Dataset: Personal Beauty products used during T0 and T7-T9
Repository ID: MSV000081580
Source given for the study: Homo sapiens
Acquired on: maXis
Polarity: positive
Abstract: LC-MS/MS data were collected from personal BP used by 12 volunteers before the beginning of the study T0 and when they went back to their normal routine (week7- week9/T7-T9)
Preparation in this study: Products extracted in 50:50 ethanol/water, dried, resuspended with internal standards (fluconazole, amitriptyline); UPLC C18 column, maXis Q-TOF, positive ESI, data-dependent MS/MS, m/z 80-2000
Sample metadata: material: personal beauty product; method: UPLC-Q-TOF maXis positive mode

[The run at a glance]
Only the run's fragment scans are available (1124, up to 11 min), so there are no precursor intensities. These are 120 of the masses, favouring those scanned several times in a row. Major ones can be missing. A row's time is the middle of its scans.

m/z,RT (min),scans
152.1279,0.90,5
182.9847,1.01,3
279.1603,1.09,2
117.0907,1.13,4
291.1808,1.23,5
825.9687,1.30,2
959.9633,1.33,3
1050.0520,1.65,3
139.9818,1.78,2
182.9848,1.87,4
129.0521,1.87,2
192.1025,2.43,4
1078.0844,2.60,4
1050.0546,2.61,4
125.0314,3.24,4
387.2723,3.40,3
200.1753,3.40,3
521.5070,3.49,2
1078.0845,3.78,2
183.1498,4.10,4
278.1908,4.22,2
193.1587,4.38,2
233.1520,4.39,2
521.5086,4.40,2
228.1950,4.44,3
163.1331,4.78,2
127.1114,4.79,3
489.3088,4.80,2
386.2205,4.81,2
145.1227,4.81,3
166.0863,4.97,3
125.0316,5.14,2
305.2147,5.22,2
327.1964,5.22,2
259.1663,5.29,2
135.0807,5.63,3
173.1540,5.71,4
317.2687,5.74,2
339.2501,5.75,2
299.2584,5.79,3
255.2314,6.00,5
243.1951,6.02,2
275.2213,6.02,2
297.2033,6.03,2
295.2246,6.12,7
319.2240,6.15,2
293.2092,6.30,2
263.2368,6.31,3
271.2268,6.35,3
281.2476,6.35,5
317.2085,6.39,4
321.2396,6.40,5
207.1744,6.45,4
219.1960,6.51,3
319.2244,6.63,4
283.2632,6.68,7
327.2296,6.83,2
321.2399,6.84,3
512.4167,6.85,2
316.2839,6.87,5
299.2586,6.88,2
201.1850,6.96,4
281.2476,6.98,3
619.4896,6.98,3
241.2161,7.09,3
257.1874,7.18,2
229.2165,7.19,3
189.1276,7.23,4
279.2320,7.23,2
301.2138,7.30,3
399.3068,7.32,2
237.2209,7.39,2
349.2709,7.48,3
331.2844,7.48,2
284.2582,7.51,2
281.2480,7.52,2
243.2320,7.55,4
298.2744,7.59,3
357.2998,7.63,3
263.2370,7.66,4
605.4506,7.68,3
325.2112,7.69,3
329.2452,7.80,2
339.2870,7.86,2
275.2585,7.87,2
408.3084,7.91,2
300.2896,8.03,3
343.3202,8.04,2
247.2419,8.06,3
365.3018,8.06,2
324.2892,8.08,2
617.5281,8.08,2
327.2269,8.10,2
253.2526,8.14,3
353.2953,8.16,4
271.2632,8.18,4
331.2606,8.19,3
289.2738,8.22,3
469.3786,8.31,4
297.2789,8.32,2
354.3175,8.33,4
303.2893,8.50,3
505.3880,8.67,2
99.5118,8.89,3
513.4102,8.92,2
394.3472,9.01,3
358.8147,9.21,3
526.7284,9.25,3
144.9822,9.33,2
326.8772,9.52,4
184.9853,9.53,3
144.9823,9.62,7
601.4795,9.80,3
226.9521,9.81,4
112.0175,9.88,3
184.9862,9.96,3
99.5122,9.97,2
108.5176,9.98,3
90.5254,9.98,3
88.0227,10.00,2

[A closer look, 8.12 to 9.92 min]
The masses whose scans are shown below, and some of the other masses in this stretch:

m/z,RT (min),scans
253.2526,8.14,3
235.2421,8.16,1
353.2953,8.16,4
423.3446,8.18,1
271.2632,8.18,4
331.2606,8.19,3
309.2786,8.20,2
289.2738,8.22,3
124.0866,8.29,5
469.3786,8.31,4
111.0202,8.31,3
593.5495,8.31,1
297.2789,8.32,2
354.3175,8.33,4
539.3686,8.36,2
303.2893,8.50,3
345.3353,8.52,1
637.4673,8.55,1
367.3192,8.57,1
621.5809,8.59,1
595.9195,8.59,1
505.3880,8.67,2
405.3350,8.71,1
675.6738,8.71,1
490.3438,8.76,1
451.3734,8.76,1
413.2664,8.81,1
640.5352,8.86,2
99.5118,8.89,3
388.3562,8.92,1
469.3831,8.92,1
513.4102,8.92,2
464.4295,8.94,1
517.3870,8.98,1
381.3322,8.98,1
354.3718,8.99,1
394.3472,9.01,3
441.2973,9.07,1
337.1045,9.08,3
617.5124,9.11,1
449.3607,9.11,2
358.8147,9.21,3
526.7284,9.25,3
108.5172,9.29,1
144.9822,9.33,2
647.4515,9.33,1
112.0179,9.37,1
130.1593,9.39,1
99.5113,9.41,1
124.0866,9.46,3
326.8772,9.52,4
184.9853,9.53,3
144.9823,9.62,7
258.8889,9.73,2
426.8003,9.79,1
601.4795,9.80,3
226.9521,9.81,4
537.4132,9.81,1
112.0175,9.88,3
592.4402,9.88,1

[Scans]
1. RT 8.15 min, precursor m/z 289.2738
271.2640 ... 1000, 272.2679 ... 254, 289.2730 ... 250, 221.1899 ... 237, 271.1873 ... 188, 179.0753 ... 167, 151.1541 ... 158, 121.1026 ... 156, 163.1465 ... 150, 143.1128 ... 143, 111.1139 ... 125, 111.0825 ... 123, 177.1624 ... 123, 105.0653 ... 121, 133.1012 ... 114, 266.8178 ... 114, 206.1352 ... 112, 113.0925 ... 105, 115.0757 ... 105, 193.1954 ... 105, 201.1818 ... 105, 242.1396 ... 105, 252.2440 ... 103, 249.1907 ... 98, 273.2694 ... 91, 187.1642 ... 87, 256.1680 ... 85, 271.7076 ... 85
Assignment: Tentative composition C17H37O3+. Much of the strong signal is not assigned to this ion.

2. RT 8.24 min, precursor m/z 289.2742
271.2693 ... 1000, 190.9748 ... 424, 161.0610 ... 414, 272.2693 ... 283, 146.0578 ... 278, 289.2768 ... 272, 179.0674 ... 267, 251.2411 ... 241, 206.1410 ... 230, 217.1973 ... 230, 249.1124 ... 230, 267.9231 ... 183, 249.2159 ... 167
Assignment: Tentative composition C17H37O3+. This ion alone may not settle the call. Much of the strong signal is not assigned to this ion.

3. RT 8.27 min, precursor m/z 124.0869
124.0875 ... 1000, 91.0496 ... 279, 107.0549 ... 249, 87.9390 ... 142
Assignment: Tentative composition C6H10N3+. This scan alone may not settle the call.

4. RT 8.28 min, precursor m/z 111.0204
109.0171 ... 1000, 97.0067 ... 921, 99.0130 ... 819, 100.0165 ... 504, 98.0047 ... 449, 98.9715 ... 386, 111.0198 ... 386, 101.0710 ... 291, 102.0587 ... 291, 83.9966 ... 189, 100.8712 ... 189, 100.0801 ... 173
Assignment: Tentative composition C2H8O3P+. This scan alone may not settle the call. Much of the strong signal is not assigned to this ion.

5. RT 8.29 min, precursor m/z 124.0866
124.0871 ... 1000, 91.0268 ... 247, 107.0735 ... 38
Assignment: Tentative composition C6H10N3+. This scan alone may not settle the call.

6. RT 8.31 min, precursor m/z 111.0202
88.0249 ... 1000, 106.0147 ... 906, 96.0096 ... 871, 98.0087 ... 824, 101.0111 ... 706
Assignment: Tentative composition C2H8O3P+. This scan alone may not settle the call. Much of the strong signal is not assigned to this ion.

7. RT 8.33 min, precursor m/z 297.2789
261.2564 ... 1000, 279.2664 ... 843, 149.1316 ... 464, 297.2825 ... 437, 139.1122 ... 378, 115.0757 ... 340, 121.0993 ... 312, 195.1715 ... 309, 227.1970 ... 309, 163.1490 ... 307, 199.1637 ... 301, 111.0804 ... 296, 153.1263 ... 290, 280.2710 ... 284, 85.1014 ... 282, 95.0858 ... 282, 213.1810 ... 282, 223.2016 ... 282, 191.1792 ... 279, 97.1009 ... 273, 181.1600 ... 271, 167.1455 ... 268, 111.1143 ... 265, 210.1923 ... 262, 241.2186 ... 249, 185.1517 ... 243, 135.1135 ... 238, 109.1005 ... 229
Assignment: Composition C19H37O2+; not identified further. Much of the strong signal is not assigned to this ion.

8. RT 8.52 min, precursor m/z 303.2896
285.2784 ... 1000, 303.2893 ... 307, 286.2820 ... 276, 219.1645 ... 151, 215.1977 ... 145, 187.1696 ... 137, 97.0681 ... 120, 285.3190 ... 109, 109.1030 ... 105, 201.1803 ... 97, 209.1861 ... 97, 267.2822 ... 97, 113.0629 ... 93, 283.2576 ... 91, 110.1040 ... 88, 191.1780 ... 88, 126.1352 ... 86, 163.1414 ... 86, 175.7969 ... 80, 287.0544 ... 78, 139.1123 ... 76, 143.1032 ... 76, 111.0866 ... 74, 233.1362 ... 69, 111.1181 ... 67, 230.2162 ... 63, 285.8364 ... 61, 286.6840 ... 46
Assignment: Tentative composition C18H39O3+.
Annotated peaks:
  303.2893 = precursor
  285.2784 = C18H37O2+ (H2O lost)
  187.1696 = C11H23O2+
  139.1123 = C9H15O+
  111.1181 = C8H15+

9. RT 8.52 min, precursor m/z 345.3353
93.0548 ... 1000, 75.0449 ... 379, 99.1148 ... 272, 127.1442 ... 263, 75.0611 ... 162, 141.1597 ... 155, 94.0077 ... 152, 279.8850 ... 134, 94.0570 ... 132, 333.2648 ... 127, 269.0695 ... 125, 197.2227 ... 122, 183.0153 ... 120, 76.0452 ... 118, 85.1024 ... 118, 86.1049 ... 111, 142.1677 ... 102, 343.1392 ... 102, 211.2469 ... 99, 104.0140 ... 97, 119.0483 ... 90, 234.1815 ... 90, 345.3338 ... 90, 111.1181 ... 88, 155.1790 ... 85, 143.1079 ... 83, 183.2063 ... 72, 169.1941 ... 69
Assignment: A weak lead: MG O-18:0, C21H44O3, [M+H]+. Much of the strong signal is not assigned to this ion.

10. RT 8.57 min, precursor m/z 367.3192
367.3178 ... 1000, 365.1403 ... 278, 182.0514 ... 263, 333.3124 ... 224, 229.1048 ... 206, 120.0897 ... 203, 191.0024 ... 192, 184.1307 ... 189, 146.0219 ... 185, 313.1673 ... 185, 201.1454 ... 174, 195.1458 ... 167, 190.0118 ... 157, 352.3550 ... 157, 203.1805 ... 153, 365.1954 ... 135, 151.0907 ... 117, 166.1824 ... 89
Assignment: Comes out with scan 9, and the two masses fit one molecule, C21H44O3, as [M+H]+ there and [M+Na]+ here. So this ion is probably C21H44NaO3+.

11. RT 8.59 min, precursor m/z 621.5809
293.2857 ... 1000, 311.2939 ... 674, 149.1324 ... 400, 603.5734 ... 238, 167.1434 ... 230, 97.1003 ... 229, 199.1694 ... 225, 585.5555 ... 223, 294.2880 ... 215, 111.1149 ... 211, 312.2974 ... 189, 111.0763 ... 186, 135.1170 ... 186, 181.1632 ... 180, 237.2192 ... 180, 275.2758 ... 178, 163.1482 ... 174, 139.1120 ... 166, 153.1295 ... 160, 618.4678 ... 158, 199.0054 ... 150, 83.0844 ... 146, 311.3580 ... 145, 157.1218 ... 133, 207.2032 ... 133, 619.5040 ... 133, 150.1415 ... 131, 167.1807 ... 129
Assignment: Tentative composition C40H77O4+.
Annotated peaks:
  603.5734 = C40H75O3+ (H2O lost)
  585.5555 = C40H73O2+ (2 H2O lost)
  311.2939 = C20H39O2+
  293.2857 = C20H37O+
  237.2192 = C16H29O+
  199.1694 = C12H23O2+
  167.1807 = C12H23+
  167.1434 = C11H19O+
  163.1482 = C12H19+
  157.1218 = C9H17O2+
  149.1324 = C11H17+
  139.1120 = C9H15O+
  135.1170 = C10H15+
  97.1003 = C7H13+
  83.0844 = C6H11+

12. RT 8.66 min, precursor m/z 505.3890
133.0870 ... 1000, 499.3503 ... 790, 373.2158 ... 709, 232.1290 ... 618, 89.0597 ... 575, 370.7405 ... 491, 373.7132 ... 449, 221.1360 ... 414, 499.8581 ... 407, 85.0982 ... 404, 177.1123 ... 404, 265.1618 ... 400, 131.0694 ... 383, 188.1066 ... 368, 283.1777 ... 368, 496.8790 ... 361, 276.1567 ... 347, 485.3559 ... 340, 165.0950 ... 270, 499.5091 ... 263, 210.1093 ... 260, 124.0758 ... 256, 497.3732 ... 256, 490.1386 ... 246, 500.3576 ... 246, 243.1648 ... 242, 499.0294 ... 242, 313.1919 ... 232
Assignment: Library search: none. No formula scored well. Small ions: 89.0597 C4H9O2+. Possible markers: 89.0597 (polyethylene glycol unit).

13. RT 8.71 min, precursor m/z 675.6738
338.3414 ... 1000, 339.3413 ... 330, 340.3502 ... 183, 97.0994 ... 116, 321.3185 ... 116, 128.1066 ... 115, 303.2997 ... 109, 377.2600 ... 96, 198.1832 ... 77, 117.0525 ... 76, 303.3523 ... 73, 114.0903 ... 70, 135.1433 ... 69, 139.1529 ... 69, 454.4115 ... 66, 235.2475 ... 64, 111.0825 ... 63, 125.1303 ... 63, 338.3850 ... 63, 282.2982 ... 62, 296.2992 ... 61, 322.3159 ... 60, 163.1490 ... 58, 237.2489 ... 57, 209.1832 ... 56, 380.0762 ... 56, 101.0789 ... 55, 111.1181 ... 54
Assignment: The ion at 338.3414 would be the monomer if this is a proton-bound dimer. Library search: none. No formula scored well. Small ions: 163.1490 C12H19+, 111.1181 C8H15+.

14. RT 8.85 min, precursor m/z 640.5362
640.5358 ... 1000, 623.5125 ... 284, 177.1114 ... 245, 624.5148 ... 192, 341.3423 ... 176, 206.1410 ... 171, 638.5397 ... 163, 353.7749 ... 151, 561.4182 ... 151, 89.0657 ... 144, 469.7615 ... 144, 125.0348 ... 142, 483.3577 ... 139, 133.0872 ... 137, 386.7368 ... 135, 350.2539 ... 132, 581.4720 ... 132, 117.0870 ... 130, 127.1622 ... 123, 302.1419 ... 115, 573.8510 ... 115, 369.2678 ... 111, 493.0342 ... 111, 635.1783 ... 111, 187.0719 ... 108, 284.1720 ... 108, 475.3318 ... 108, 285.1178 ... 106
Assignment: Tentative composition C34H74NO9+. This scan alone may not settle the call.

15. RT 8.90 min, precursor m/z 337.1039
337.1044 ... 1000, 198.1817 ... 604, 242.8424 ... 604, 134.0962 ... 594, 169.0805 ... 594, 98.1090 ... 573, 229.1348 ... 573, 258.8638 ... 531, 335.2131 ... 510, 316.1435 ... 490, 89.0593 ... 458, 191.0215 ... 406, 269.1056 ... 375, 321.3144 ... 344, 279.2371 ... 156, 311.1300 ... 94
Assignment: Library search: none. No formula scored well. Small ions: 134.0962 C9H12N+, 89.0593 C4H9O2+. Possible markers: 89.0593 (polyethylene glycol unit).

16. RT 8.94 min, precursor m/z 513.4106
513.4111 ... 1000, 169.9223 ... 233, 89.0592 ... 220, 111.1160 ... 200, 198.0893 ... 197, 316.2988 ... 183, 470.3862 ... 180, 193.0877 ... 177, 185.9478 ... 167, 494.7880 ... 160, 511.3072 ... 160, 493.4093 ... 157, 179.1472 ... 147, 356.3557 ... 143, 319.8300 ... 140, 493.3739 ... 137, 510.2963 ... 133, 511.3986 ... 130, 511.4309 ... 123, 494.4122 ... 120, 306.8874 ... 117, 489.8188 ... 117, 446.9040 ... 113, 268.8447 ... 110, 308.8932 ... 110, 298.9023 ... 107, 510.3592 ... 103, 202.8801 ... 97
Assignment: Composition C28H58NaO6+; not identified further. This ion alone may not settle the call.

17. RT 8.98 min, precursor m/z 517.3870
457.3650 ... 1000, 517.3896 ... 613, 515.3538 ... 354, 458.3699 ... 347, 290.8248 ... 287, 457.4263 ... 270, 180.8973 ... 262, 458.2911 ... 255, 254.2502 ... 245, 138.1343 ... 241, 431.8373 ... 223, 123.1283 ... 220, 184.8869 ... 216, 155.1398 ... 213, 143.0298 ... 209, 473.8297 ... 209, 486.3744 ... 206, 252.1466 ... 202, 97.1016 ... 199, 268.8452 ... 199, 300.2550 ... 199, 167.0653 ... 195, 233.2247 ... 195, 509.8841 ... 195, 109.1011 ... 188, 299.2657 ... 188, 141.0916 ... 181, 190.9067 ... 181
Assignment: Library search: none. No formula scored well. Losses from the precursor: C2H4O2 to 457.3650. Small ions: 109.1011 C8H13+, 97.1016 C7H13+.

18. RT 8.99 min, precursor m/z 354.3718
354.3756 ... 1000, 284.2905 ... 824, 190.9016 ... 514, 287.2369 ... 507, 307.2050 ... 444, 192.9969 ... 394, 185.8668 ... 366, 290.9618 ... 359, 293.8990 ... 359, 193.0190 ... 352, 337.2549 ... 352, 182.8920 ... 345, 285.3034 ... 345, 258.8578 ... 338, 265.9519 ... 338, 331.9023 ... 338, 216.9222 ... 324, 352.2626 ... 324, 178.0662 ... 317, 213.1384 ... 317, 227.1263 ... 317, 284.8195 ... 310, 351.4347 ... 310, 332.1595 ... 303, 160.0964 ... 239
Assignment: Tentative composition C23H48NO+. This scan alone may not settle the call. Much of the strong signal is not assigned to this ion.

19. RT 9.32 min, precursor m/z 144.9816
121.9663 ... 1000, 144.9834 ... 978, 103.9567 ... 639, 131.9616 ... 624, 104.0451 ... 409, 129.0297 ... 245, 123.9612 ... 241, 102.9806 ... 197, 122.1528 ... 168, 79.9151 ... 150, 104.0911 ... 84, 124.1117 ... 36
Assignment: Reads as inorganic or metal-containing ion.

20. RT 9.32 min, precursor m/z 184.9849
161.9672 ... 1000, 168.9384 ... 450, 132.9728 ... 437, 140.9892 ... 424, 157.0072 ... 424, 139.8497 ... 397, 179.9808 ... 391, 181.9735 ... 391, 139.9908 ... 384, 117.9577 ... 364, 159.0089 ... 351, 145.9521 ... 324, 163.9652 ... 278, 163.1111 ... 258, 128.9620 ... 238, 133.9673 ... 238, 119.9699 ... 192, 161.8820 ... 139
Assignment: Reads as inorganic or metal-containing ion. This scan alone may not settle the call.

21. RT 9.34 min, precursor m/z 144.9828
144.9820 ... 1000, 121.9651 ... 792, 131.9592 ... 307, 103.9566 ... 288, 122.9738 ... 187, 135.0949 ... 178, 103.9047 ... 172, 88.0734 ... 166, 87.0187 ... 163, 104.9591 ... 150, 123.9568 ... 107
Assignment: Reads as inorganic or metal-containing ion. This scan alone may not settle the call.

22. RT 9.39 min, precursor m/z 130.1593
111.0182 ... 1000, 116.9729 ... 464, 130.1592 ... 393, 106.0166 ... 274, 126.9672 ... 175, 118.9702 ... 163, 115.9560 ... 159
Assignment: Tentative composition C8H20N+. Much of the strong signal is not assigned to this ion.

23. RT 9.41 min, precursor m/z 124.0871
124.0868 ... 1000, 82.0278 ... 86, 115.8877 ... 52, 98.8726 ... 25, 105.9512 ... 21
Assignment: Composition C6H10N3+; not identified further. This scan alone may not settle the call.

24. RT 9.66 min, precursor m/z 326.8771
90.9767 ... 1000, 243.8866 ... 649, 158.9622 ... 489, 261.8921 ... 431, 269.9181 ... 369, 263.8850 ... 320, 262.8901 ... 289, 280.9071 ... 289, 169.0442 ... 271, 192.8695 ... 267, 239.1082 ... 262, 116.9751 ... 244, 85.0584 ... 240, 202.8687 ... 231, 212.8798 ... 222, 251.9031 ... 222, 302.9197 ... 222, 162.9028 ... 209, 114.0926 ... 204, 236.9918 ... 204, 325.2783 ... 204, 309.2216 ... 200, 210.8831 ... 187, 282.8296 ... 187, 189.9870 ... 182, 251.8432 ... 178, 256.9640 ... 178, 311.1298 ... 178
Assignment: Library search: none. No formula scored well. Losses from the precursor: C2H5NO2 to 251.8432. Small ions: 114.0926 C6H12NO+.

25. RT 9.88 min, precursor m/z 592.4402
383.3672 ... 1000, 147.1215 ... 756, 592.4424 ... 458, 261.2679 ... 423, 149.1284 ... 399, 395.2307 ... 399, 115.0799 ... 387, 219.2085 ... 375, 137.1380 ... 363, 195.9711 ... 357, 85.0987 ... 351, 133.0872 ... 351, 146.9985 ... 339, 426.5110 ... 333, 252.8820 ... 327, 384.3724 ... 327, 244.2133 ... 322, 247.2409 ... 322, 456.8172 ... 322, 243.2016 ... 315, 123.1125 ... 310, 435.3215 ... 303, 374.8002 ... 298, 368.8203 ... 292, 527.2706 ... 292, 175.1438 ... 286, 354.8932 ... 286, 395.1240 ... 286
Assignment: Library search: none. No formula scored well.

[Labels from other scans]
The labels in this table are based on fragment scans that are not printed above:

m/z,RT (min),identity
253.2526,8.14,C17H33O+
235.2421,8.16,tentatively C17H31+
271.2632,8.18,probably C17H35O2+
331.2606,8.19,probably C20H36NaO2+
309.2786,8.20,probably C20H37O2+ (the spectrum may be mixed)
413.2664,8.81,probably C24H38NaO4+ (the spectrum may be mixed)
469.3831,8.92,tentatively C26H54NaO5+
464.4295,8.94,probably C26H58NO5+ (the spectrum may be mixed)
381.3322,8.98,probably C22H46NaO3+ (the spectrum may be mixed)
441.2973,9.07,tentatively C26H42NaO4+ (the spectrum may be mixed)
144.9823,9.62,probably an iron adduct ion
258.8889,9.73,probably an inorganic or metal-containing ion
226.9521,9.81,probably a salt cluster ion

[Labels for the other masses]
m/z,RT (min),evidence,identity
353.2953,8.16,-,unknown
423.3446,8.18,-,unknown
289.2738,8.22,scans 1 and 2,tentatively C17H37O3+ (the spectrum may be mixed)
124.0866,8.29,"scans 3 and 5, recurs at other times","tentatively C6H10N3+ (perhaps background, or a peak's tail)"
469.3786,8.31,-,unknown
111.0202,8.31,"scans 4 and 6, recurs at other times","tentatively C2H8O3P+ (the spectrum may be mixed) (perhaps background, or a peak's tail)"
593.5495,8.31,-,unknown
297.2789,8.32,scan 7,probably C19H37O2+ (the spectrum may be mixed)
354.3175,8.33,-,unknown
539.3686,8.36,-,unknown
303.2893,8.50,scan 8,tentatively C18H39O3+
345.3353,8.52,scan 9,"tentatively MG O-18:0, C21H44O3 [M+H]+ (the spectrum may be mixed)"
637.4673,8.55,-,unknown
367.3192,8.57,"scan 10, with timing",probably [M+Na]+ of the molecule that gives 345.3353 (tentatively MG O-18:0)
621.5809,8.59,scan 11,tentatively C40H77O4+
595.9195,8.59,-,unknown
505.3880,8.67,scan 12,unknown
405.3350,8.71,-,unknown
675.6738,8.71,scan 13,unknown
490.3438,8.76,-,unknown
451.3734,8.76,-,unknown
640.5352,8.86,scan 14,tentatively C34H74NO9+
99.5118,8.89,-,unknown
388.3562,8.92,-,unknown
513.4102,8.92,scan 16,probably C28H58NaO6+
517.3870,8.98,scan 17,unknown
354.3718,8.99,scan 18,tentatively C23H48NO+ (the spectrum may be mixed)
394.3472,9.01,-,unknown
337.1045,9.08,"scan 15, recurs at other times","unknown (perhaps background, or a peak's tail)"
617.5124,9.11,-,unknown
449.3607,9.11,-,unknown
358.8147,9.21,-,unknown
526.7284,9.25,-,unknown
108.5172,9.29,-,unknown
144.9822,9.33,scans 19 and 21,probably an inorganic or metal-containing ion
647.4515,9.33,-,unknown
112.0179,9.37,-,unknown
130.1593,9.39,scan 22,tentatively C8H20N+ (the spectrum may be mixed)
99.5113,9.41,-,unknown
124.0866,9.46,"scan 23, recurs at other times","probably C6H10N3+ (perhaps background, or a peak's tail)"
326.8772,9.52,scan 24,unknown
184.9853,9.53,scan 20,probably an inorganic or metal-containing ion
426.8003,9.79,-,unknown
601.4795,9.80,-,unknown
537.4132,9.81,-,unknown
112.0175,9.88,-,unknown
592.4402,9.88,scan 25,unknown

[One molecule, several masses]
- At 8.52 min, 2 masses probably come from one molecule, tentatively MG O-18:0 (C21H44O3): 345.3353 [M+H]+ and 367.3192 [M+Na]+.